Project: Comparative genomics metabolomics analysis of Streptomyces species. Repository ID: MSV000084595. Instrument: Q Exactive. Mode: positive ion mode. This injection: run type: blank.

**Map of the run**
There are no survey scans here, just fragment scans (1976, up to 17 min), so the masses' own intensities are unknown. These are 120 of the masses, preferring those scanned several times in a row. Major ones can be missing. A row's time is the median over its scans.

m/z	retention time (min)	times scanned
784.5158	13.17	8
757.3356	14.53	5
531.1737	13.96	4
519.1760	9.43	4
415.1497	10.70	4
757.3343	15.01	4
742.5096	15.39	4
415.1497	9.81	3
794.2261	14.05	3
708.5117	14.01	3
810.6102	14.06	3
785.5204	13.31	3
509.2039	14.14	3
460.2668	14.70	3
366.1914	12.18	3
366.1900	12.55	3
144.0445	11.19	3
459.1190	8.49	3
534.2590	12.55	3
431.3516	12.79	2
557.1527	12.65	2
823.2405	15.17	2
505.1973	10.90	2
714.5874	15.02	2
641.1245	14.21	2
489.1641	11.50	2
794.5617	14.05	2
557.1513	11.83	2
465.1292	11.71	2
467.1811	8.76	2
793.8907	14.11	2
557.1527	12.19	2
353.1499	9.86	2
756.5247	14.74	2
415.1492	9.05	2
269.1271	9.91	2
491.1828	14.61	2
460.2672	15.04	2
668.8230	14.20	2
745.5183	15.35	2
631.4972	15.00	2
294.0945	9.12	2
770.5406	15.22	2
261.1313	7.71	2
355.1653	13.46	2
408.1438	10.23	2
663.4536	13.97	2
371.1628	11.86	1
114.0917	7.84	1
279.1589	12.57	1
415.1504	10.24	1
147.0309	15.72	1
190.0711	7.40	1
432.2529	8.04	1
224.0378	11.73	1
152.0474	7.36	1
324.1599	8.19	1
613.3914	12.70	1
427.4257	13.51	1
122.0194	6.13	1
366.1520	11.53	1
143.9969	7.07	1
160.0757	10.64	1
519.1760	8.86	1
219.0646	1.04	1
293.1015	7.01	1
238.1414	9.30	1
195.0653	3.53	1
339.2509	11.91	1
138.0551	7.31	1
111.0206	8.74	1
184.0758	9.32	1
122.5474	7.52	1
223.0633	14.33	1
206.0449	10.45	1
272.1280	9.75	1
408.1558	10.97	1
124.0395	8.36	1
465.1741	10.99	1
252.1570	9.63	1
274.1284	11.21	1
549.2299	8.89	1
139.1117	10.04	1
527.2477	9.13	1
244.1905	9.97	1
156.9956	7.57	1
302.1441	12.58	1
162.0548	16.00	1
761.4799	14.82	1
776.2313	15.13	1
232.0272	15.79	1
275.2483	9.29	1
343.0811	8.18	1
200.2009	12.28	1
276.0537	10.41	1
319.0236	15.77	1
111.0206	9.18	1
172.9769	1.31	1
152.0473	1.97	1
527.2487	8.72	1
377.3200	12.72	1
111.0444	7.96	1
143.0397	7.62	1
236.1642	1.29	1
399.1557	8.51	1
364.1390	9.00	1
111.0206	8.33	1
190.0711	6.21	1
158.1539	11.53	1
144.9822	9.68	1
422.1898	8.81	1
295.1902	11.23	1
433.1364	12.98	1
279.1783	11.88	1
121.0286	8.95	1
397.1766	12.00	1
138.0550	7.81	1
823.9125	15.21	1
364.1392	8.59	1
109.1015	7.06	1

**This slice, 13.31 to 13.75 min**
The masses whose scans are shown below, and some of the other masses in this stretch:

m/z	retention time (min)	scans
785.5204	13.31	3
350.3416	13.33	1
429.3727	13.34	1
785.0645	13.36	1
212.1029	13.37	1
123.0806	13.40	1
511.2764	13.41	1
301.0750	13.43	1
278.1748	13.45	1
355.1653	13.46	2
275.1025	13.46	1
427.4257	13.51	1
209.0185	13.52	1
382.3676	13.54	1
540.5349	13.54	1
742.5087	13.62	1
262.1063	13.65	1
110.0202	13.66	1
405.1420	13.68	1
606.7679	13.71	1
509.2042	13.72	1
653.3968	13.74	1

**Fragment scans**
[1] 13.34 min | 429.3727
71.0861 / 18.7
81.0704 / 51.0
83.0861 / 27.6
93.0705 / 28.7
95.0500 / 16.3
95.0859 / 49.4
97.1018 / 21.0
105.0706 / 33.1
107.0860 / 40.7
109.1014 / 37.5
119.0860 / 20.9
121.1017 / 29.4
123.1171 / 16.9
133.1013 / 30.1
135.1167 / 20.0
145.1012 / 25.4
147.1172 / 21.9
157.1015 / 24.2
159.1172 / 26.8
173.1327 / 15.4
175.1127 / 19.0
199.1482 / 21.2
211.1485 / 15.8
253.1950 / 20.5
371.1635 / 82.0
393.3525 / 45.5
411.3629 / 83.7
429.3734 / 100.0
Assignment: Fragment formulas: 411.3629 C29H47O+, 393.3525 C29H45+, 95.0859 C7H11+, 81.0704 C6H9+. C29H49O2+; most likely C29H48O2 as [M+H]+. No structure assigned. Class: Steroids and steroid derivatives.
Candidates for C29H48O2 [M+H]+, with the chance of each:
- CCC(CCC(C)C1CCC2C3C(=O)C=C4CC(O)CCC4(C)C3CCC12C)C(C)C, p=46%
- Stigmastane-3,6-dione, CCC(CCC(C)C1CCC2C3CC(=O)C4CC(=O)CCC4(C)C3CCC12C)C(C)C, p=8%
- CCC(CCC(C)C1CCC2C3C(C=O)=C4CC(O)CCC4(C)C3CCC12C)C(C)C, p=4%
- CCC(CCC(C)C1CCC2C3C(=O)C(=O)C4CCCCC4(C)C3CCC12C)C(C)C, p=3%
- something else, p=39%

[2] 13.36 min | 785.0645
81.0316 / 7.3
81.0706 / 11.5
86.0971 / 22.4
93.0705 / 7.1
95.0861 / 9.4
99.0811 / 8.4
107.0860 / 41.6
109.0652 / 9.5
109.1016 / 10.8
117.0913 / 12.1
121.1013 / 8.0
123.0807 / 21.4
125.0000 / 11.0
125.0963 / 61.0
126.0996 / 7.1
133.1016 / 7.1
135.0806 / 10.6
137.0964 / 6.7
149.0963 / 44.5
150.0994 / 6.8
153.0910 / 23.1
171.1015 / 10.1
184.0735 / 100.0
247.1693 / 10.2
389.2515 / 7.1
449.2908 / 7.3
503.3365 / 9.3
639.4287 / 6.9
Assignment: Low-mass fragments fit 149.0963 C10H13O+, 125.0963 C8H13O+, 123.0807 C8H11O+, 107.0860 C8H11+, 86.0971 C5H12N+. No formula scored well. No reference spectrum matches.

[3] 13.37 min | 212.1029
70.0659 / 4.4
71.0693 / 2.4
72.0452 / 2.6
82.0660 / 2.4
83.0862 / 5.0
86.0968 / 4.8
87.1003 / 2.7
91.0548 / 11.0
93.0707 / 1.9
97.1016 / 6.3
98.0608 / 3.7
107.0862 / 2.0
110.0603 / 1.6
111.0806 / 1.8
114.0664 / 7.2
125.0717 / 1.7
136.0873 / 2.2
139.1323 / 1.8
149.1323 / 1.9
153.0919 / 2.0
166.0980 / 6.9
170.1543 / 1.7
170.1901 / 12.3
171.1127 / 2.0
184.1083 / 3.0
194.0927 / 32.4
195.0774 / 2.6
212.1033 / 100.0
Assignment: Precursor loses H2O to 194.0927, CH2O2 to 166.0980. Assigned ions: 194.0927 C9H12N3O2+, 91.0548 C7H7+. Tentative composition C9H14N3O3+.

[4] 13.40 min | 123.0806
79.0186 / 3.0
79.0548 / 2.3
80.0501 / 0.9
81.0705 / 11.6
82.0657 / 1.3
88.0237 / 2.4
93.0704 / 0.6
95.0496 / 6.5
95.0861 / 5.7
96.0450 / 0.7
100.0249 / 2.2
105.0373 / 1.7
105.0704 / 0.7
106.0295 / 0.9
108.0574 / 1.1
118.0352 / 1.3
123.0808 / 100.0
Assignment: Assigned product ions: 95.0496 C6H7O+, 81.0705 C6H9+. Ion formula C8H11O+; adduct and structure open. May be an in-source fragment.

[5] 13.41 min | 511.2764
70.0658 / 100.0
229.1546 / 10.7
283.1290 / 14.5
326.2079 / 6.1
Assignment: Fragments: 326.2079 C16H28N3O4+, 283.1290 C13H19N2O5+, 229.1546 C11H21N2O3+, 70.0658 C4H8N+. C24H39N4O8+; most likely C24H38N4O8 as [M+H]+. No structure assigned.

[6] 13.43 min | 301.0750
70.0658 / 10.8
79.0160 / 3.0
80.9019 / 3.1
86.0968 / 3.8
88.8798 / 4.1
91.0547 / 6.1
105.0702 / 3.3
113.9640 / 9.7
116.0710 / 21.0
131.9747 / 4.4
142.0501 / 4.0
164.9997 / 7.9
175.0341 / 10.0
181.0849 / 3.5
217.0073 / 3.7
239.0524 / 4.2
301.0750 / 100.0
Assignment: Tentative composition C14H13N4O2S+. This scan alone may not settle the call.

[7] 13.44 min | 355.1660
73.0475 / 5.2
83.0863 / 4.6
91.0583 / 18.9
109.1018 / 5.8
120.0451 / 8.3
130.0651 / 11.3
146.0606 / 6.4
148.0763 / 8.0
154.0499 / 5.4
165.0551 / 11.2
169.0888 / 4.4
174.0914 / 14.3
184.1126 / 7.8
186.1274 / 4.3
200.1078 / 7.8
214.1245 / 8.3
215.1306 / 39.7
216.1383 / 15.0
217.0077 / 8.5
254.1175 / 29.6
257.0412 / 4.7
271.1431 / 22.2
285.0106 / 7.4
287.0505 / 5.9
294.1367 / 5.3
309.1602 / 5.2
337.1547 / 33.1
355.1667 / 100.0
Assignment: Fragment formulas: 337.1547 C20H21N2O3+, 254.1175 C16H16NO2+, 216.1383 C14H18NO+, 174.0914 C11H12NO+, 165.0551 C9H9O3+, 130.0651 C9H8N+. [M+H]+ of C20H22N2O4; best candidate, uncertain: Asperorydine H, CNc1cccc2c1C(=O)C1C3C(O)=C(C(C)=O)C(=O)N3C(C)(C)C1C2.
Candidates for C20H22N2O4 [M+H]+, with the chance of each:
- Asperorydine H, CNc1cccc2c1C(=O)C1C3C(O)=C(C(C)=O)C(=O)N3C(C)(C)C1C2, p=59%
- something else, p=41%

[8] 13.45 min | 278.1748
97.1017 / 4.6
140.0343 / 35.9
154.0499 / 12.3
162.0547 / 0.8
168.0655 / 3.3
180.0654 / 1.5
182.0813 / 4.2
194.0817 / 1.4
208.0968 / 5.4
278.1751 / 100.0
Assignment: Fragments: 208.0968 C11H14NO3+, 182.0813 C9H12NO3+, 180.0654 C9H10NO3+, 168.0655 C8H10NO3+, 154.0499 C7H8NO3+, 140.0343 C6H6NO3+. [M+H]+, C16H23NO3, CC1CC(C)C2c3c(ccn(O)c3=O)OC(C)C2(C)C1, 2-hydroxy-6,6a,8,10-tetramethyl-6,7,8,9,10,10a-hexahydroisochromeno[4,3-c]pyridin-1-one [level 2]. (Benzopyrans)

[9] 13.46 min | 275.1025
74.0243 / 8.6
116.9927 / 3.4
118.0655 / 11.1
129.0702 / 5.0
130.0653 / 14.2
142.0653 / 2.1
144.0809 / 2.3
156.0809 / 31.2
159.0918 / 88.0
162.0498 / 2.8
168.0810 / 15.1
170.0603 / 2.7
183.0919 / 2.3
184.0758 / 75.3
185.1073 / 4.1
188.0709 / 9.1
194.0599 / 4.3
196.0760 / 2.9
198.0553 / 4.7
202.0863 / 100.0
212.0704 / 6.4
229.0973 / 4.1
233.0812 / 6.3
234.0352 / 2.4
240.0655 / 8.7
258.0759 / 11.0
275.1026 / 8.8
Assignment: Fragments: 202.0863 C12H12NO2+, 184.0758 C12H10NO+, 159.0918 C10H11N2+. Formula C14H14N2O4 ([M+H]+), rings plus double bonds: 9. No structure assigned.

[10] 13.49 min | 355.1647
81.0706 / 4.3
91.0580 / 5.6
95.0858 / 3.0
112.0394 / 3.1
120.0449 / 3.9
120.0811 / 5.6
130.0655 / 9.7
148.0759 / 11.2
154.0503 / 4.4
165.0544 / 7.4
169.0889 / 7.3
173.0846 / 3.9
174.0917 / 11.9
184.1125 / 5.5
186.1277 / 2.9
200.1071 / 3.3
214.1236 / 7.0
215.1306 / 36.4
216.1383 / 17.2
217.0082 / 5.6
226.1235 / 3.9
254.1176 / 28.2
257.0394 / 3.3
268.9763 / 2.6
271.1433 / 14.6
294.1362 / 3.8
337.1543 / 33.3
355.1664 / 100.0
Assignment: Precursor loses H2O to 337.1543, C5H7NO3 to 226.1235. Assigned product ions: 254.1176 C16H16NO2+, 216.1383 C14H18NO+, 174.0917 C11H12NO+, 165.0544 C9H9O3+, 148.0759 C9H10NO+, 130.0655 C9H8N+. [M+H]+ of C20H22N2O4; best candidate, uncertain: Asperorydine H, CNc1cccc2c1C(=O)C1C3C(O)=C(C(C)=O)C(=O)N3C(C)(C)C1C2.
Candidates for C20H22N2O4 [M+H]+, with the chance of each:
- Asperorydine H, CNc1cccc2c1C(=O)C1C3C(O)=C(C(C)=O)C(=O)N3C(C)(C)C1C2, p=63%
- something else, p=37%

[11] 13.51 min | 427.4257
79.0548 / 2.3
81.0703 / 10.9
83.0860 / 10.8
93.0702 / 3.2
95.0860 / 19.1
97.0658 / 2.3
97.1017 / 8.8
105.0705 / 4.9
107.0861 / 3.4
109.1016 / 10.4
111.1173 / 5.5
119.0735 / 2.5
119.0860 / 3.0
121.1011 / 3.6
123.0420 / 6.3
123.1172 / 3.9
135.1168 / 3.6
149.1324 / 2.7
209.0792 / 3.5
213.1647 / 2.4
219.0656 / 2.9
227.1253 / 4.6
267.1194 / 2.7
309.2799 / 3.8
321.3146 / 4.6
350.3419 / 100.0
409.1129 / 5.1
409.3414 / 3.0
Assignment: Assigned product ions: 350.3419 C23H44NO+, 95.0860 C7H11+. Tentative composition C26H55N2O2+.

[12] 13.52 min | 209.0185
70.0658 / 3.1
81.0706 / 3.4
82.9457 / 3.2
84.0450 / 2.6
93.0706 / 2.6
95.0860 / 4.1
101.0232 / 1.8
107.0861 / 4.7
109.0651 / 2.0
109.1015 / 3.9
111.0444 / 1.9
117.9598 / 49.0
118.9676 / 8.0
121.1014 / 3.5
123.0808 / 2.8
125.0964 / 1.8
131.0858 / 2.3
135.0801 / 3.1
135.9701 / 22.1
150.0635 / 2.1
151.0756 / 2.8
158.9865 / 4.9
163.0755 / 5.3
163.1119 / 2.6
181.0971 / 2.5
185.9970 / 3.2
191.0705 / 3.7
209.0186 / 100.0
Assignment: Low-mass fragments fit 84.0450 C4H6NO+. No formula scored well. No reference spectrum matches.

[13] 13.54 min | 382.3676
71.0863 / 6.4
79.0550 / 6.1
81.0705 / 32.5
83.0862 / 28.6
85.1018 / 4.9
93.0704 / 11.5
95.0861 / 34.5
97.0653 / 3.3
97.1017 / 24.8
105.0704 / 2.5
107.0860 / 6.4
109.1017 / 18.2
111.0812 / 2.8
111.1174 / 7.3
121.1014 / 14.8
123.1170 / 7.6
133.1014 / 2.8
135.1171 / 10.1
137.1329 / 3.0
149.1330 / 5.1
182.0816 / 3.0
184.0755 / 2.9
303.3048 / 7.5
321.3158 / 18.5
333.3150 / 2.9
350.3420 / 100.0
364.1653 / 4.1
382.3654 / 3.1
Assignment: Precursor loses CH4O to 350.3420. Assigned product ions: 350.3420 C23H44NO+, 95.0861 C7H11+, 83.0862 C6H11+, 81.0705 C6H9+. Likely the lipid NAE 22:1 (C24H47NO2, [M+H]+).

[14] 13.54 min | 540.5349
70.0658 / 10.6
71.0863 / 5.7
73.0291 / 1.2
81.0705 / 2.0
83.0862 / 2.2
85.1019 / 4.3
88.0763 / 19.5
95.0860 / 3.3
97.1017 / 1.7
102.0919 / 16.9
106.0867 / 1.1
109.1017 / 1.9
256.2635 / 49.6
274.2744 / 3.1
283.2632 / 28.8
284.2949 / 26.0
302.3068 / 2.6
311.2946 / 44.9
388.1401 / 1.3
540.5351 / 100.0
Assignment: Fragments: 311.2946 C20H39O2+, 283.2632 C18H35O2+, 256.2635 C16H34NO+. Ion formula C34H70NO3+; adduct and structure open.

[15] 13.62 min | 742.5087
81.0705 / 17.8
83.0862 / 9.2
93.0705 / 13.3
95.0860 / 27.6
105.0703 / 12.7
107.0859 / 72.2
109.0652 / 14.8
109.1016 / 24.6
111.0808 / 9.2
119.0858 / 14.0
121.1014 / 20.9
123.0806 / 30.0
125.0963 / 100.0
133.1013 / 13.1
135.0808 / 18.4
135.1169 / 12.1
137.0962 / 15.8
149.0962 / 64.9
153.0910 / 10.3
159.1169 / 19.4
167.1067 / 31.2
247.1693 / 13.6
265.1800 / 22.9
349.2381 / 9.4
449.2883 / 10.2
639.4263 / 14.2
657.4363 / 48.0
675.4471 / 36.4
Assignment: Assigned product ions: 125.0963 C8H13O+, 107.0859 C8H11+. [M+NH4]+ of C40H68O11; best candidate, uncertain: Nigericin, COC1CC(CC2CCC(C)C(C(C)C(=O)O)O2)OC2(OC(C)(C3CCC(C)(C4OC(C5OC(O)(CO)C(C)CC5C)CC4C)O3)CC2C)C1C.
Candidates for C40H68O11 [M+NH4]+, with the chance of each:
- Nigericin, COC1CC(CC2CCC(C)C(C(C)C(=O)O)O2)OC2(OC(C)(C3CCC(C)(C4OC(C5OC(O)(CO)C(C)CC5C)CC4C)O3)CC2C)C1C, p=52%
- Abierixin, COC1CC(CC(O)CCC(C)C=C(C)C(=O)O)OC2(OC(C)(C3CCC(C)(C4OC(C5OC(O)(CO)C(C)CC5C)CC4C)O3)CC2C)C1C, p=12%
- CC1CC(C)C(O)(CO)OC1C1CC(C)C(C2(C)CCC(C3(C)CC(C)C4(OC(CC5CCC(C)C(C(C)C(=O)O)O5)CC(CO)C4C)O3)O2)O1, p=4%
- something else, p=32%

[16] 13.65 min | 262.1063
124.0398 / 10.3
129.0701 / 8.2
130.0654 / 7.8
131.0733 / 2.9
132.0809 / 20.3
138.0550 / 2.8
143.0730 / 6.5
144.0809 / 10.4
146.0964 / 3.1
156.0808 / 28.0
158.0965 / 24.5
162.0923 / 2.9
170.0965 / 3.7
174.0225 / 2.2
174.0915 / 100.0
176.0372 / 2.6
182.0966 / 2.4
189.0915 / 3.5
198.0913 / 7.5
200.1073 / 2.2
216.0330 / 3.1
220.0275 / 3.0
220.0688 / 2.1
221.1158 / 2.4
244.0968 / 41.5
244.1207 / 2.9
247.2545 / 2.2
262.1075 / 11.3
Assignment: Precursor loses H2O to 244.0968. Assigned product ions: 244.0968 C14H14NO3+, 174.0915 C11H12NO+, 158.0965 C11H12N+, 156.0808 C11H10N+. C14H16NO4+; most likely C14H15NO4 as [M+H]+. No structure assigned.

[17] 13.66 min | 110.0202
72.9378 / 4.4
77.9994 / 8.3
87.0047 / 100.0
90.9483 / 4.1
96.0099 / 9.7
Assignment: Likely inorganic or metal-containing ion.

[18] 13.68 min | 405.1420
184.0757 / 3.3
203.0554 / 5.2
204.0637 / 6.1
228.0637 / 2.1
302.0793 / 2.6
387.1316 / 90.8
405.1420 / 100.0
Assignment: Precursor loses H2O to 387.1316. Assigned product ions: 387.1316 C21H20N2NaO4+, 204.0637 C9H11NNaO3+. C21H22N2NaO5+; most likely C21H22N2O5 as [M+Na]+. No structure assigned.

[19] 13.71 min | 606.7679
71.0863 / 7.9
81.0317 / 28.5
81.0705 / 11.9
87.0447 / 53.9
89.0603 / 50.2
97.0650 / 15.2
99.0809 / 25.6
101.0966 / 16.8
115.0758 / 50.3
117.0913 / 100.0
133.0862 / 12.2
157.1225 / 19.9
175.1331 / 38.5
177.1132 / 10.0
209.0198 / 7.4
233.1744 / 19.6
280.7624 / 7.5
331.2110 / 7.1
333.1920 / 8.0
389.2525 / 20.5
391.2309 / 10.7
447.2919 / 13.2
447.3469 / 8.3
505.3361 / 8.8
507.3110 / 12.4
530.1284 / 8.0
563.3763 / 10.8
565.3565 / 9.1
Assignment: Low-mass fragments fit 117.0913 C6H13O2+, 115.0758 C6H11O2+, 99.0809 C6H11O+, 89.0603 C4H9O2+, 87.0447 C4H7O2+. No formula scored well. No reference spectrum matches.

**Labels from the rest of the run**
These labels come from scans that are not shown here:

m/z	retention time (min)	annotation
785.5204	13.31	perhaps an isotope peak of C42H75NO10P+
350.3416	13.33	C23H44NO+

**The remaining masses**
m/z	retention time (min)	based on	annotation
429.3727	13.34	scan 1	probably C29H48O2 [M+H]+
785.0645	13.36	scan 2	no label
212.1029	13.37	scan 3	tentatively C9H14N3O3+
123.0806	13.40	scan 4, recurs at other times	C8H11O+ (perhaps background, or a peak's tail)
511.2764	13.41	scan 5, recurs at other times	probably C24H38N4O8 [M+H]+ (perhaps background, or a peak's tail)
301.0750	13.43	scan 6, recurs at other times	tentatively C14H13N4O2S+ (perhaps background, or a peak's tail)
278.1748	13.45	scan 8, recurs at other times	putatively 2-hydroxy-6,6a,8,10-tetramethyl-6,7,8,9,10,10a-hexahydroisochromeno[4,3-c]pyridin-1-one, C16H23NO3 [M+H]+ (perhaps background, or a peak's tail)
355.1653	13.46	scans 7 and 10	tentatively Asperorydine H, C20H22N2O4 [M+H]+
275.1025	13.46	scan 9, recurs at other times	probably C14H14N2O4 [M+H]+ (perhaps background, or a peak's tail)
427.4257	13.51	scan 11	tentatively C26H55N2O2+
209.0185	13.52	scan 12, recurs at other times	no label (perhaps background, or a peak's tail)
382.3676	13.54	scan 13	likely NAE 22:1, C24H47NO2 [M+H]+
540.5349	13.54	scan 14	C34H70NO3+
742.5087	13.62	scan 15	tentatively Nigericin, C40H68O11 [M+NH4]+
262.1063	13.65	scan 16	probably C14H15NO4 [M+H]+
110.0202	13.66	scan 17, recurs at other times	probably an inorganic or metal-containing ion (perhaps background, or a peak's tail)
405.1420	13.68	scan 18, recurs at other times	probably C21H22N2O5 [M+Na]+ (perhaps background, or a peak's tail)
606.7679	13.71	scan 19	no label
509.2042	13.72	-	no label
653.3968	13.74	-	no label